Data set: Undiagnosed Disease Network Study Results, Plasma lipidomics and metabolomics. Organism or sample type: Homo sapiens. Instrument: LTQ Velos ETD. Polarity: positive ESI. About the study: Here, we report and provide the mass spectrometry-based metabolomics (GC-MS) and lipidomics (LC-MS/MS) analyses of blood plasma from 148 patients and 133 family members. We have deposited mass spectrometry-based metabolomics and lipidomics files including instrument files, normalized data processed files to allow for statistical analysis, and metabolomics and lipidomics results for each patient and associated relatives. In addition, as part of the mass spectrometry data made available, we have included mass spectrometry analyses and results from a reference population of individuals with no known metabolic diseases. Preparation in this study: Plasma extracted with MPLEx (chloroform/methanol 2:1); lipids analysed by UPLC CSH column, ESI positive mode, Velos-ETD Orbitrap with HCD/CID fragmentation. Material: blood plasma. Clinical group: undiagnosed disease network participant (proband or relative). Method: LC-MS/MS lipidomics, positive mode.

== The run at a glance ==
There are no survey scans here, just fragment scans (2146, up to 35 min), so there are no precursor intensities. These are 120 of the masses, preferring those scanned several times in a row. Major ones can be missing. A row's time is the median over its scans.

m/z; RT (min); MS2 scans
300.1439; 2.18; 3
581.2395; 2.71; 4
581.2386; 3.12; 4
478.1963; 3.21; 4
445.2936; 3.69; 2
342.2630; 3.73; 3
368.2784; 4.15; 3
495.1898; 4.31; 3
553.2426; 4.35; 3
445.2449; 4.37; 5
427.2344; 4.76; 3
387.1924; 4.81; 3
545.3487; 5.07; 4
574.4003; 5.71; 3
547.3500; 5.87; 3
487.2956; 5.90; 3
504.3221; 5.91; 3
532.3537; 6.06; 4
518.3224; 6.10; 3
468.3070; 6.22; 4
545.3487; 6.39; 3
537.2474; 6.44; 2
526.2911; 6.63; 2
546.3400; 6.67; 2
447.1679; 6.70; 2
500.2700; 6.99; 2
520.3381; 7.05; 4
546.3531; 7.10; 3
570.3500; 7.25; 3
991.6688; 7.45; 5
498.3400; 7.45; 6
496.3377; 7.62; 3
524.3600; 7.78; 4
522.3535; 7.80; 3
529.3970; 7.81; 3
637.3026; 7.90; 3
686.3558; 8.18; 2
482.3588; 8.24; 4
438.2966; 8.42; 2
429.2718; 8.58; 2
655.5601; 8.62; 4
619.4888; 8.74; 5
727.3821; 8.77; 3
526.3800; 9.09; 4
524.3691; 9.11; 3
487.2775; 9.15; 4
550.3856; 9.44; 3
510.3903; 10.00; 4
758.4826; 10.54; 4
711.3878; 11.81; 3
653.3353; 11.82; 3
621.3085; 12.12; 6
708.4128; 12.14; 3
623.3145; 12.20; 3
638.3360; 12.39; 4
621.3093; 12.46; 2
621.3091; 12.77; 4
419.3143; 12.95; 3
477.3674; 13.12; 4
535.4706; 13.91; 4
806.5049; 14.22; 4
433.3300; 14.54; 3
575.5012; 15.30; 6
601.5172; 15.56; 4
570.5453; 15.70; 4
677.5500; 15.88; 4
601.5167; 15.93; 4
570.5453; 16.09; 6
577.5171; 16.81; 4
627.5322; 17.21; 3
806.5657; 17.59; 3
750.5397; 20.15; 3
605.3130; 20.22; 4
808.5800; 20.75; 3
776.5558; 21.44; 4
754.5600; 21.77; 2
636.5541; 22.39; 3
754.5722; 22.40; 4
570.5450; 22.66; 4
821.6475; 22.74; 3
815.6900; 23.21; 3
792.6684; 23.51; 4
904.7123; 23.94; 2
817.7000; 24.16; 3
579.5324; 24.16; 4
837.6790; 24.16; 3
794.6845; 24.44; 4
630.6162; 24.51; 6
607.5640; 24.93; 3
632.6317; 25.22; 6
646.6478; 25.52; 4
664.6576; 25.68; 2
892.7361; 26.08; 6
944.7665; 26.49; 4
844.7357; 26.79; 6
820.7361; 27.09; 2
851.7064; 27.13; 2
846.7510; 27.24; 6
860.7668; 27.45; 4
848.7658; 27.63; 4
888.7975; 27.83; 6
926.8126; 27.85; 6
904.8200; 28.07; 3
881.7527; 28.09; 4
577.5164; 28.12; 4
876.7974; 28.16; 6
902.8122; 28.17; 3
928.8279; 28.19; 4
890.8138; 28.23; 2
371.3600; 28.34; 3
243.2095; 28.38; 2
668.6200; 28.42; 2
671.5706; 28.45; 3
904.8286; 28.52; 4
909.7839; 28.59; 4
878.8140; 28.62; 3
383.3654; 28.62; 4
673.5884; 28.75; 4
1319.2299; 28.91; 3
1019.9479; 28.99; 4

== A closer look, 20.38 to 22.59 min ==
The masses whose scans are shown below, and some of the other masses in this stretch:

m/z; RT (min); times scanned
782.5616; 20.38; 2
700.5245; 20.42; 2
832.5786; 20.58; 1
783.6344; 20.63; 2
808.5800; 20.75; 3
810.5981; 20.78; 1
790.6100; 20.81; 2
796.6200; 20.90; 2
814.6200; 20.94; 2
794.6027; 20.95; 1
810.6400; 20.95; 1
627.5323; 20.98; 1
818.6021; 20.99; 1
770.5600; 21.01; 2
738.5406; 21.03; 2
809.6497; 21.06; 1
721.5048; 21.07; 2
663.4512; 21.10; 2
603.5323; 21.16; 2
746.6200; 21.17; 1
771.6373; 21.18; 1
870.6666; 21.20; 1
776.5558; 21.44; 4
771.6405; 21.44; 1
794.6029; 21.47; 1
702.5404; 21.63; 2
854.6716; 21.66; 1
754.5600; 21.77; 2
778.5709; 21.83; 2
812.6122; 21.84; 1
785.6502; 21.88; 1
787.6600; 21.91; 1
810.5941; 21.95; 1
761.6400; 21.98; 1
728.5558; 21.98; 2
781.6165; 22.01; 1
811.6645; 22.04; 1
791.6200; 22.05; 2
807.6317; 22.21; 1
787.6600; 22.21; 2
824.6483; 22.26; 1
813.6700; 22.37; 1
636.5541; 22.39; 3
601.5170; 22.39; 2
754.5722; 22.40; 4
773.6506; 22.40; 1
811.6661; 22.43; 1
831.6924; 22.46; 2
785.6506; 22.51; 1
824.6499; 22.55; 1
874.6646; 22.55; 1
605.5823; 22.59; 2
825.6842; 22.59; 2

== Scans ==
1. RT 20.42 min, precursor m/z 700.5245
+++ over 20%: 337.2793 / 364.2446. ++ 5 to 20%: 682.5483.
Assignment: Best ion formula, uncertain: C39H75NO7P+.

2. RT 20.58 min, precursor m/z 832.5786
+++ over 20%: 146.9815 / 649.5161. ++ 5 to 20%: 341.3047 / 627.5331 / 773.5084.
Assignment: Tentatively the lipid PC 38:4 (C46H84NO8P, [M+Na]+). (p = 0.50).
Fragment ions: m/z 146.9815 C2H5NaO4P+ | m/z 341.3047 C21H41O3+ | m/z 627.5331 C41H71O4+ | m/z 773.5084 C43H75NaO8P+ loss of C3H9N

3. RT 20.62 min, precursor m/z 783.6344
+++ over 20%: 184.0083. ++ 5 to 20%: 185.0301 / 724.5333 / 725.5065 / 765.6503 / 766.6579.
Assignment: Ion formula C45H88N2O6P+; adduct and structure open. This scan alone may not settle the call.

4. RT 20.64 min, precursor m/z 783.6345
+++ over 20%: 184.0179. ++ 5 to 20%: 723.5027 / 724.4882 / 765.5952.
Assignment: Likely the lipid SM 40:3;O2 (C45H87N2O6P, [M+H]+). This scan alone may not settle the call. (p = 0.80)

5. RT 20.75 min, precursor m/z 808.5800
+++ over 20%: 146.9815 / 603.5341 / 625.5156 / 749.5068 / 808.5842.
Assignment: Best ion formula, uncertain: C44H84NNaO8P+. (p = 0.64).
Fragment ions: m/z 146.9815 C2H5NaO4P+ | m/z 603.5341 C39H71O4+ | m/z 749.5068 C41H75NaO8P+ loss of C3H9N | m/z 808.5842 C44H84NNaO8P+ precursor

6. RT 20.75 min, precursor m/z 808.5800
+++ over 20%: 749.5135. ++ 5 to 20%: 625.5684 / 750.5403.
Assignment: Best ion formula, uncertain: C44H84NNaO8P+.

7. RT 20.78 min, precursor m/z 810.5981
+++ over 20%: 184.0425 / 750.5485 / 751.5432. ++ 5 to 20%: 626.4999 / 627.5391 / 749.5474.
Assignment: Best ion formula, uncertain: C46H85NO8P+.

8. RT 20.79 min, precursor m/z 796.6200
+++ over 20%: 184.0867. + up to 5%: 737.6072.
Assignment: Best ion formula, uncertain: C46H87NO7P+. This scan alone may not settle the call.

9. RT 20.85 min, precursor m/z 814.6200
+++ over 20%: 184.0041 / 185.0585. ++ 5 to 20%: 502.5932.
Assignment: Best ion formula, uncertain: C46H87NO8P+. What was isolated is the M+2 isotope of that ion.

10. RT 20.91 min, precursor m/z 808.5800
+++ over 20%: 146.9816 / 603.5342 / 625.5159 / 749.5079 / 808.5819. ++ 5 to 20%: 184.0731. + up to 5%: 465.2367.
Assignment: Best ion formula, uncertain: C44H84NNaO8P+. (p = 0.64).
Fragment ions: m/z 146.9816 C2H5NaO4P+ | m/z 465.2367 C23H39NaO6P+ | m/z 603.5342 C39H71O4+ | m/z 749.5079 C41H75NaO8P+ loss of C3H9N | m/z 808.5819 C44H84NNaO8P+ precursor

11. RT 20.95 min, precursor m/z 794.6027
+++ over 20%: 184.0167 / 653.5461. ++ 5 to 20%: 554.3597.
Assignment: Best ion formula, uncertain: C46H85NO7P+.

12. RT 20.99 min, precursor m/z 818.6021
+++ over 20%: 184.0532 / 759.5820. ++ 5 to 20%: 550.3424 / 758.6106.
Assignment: Best ion formula, uncertain: C46H86NNaO7P+. This ion alone may not settle the call.

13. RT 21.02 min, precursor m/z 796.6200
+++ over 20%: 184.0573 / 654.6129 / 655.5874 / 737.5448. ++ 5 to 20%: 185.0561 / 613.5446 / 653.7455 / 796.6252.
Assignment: Best ion formula, uncertain: C46H87NO7P+. This scan alone may not settle the call.

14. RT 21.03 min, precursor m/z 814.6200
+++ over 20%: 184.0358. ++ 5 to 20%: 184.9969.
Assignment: Tentatively the lipid PC 38:3 (C46H86NO8P, [M+H]+). What was isolated is the M+2 isotope of that ion. (p = 0.62)

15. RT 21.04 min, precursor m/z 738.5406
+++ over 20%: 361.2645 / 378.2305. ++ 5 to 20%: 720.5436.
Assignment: Tentatively the lipid PC 34:3 (C42H78NO8P, [M+H-H2O]+). (p = 0.56).
Fragment ions: m/z 378.2305 C22H35O3P+•

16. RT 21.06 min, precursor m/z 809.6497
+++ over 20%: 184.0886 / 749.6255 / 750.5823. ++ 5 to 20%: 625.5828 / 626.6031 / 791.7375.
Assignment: Best ion formula, uncertain: C47H90N2O6P+. This scan alone may not settle the call.

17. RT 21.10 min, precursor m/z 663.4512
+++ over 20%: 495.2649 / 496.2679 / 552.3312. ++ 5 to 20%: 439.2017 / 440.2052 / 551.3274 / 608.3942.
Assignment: Likely Tris(2,4-di-tert-butylphenyl)phosphate, CC(C)(C)c1ccc(OP(=O)(Oc2ccc(C(C)(C)C)cc2C(C)(C)C)Oc2ccc(C(C)(C)C)cc2C(C)(C)C)c(C(C)(C)C)c1 (C42H63O4P, [M+H]+).

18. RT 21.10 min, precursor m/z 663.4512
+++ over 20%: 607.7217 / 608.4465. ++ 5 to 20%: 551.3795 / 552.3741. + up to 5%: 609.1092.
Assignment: Ion formula C42H64O4P+; adduct and structure open. This scan alone may not settle the call. Much of the strong signal is not assigned to this ion.

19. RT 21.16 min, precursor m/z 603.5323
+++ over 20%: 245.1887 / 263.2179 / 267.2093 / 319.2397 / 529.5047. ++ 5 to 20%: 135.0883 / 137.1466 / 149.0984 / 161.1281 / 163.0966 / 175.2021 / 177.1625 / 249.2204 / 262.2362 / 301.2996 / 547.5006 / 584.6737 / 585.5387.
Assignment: Best ion formula, uncertain: C39H71O4+. This scan alone may not settle the call.

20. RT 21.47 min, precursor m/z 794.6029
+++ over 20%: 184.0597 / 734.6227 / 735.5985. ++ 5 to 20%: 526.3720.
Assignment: Best ion formula, uncertain: C46H85NO7P+. (p = 0.82). Class: Glycerophospholipids.
Fragment ions: m/z 184.0597 C8H10NO4+

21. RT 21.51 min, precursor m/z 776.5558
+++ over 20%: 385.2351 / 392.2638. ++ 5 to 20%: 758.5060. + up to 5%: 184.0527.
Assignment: Best ion formula, uncertain: C45H79NO7P+. This scan alone may not settle the call.

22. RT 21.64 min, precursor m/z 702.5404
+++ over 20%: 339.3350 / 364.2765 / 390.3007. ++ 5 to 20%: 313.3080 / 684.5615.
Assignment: Ion formula C39H77NO7P+; adduct and structure open. This scan alone may not settle the call. (p = 0.92)

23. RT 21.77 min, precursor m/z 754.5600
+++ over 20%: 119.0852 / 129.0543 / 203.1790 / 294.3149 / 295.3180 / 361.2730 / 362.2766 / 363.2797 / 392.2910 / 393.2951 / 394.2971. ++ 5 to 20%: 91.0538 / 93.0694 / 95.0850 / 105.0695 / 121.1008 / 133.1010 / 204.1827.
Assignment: By mass alone: 133.1010 C10H13+, 129.0543 C6H9O3+, 121.1008 C9H13+, 119.0852 C9H11+, 105.0695 C8H9+, 95.0850 C7H11+, 93.0694 C7H9+, 91.0538 C7H7+.

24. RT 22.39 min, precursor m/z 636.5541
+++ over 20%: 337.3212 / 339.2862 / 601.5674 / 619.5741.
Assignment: Best ion formula, uncertain: C39H74NO5+. This scan alone may not settle the call. Much of the strong signal is not assigned to this ion.

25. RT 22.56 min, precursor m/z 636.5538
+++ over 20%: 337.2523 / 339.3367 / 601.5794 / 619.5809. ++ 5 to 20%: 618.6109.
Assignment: Reads as inorganic or metal-containing ion. (p = 0.80)

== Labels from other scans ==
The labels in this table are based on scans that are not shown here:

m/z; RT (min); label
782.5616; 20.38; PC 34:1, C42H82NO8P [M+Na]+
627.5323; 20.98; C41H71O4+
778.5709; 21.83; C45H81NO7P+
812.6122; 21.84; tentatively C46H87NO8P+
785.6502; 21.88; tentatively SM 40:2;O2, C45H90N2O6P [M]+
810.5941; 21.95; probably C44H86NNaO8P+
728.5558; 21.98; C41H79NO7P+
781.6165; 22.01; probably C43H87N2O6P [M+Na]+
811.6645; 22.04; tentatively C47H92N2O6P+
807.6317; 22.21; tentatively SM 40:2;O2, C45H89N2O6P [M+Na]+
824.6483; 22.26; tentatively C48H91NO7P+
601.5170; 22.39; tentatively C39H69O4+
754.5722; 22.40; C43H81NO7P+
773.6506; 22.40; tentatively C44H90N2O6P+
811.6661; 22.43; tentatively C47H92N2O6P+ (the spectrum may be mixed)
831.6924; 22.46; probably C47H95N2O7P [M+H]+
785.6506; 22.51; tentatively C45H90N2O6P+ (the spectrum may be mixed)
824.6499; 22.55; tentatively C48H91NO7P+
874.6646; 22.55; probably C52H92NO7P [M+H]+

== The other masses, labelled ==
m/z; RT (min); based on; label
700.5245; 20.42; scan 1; tentatively C39H75NO7P+
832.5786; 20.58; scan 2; tentatively PC 38:4, C46H84NO8P [M+Na]+
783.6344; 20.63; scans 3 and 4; likely SM 40:3;O2, C45H87N2O6P [M+H]+
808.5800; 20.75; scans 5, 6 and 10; tentatively C44H84NNaO8P+
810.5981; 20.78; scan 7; tentatively C46H85NO8P+
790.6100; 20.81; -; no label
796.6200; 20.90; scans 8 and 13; tentatively C46H87NO7P+
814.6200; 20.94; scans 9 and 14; perhaps an isotope peak of C46H87NO8P+
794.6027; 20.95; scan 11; tentatively C46H85NO7P+
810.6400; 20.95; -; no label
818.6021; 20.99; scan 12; tentatively C46H86NNaO7P+
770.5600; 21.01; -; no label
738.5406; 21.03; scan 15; tentatively PC 34:3, C42H78NO8P [M+H-H2O]+
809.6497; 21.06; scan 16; tentatively C47H90N2O6P+
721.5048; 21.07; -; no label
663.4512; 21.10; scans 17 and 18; likely Tris(2,4-di-tert-butylphenyl)phosphate, C42H63O4P [M+H]+, usually a lab contaminant
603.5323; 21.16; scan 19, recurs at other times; tentatively C39H71O4+ (perhaps background, or a peak's tail)
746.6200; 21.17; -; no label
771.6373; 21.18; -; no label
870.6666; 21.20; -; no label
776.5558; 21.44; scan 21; tentatively C45H79NO7P+
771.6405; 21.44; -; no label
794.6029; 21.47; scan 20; tentatively C46H85NO7P+
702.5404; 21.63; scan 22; probably C39H77NO7P+
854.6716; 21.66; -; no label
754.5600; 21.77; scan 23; no label
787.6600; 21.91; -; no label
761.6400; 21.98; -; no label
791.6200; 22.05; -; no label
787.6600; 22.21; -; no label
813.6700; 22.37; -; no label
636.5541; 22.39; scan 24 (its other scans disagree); tentatively C39H74NO5+ (the spectrum may be mixed)
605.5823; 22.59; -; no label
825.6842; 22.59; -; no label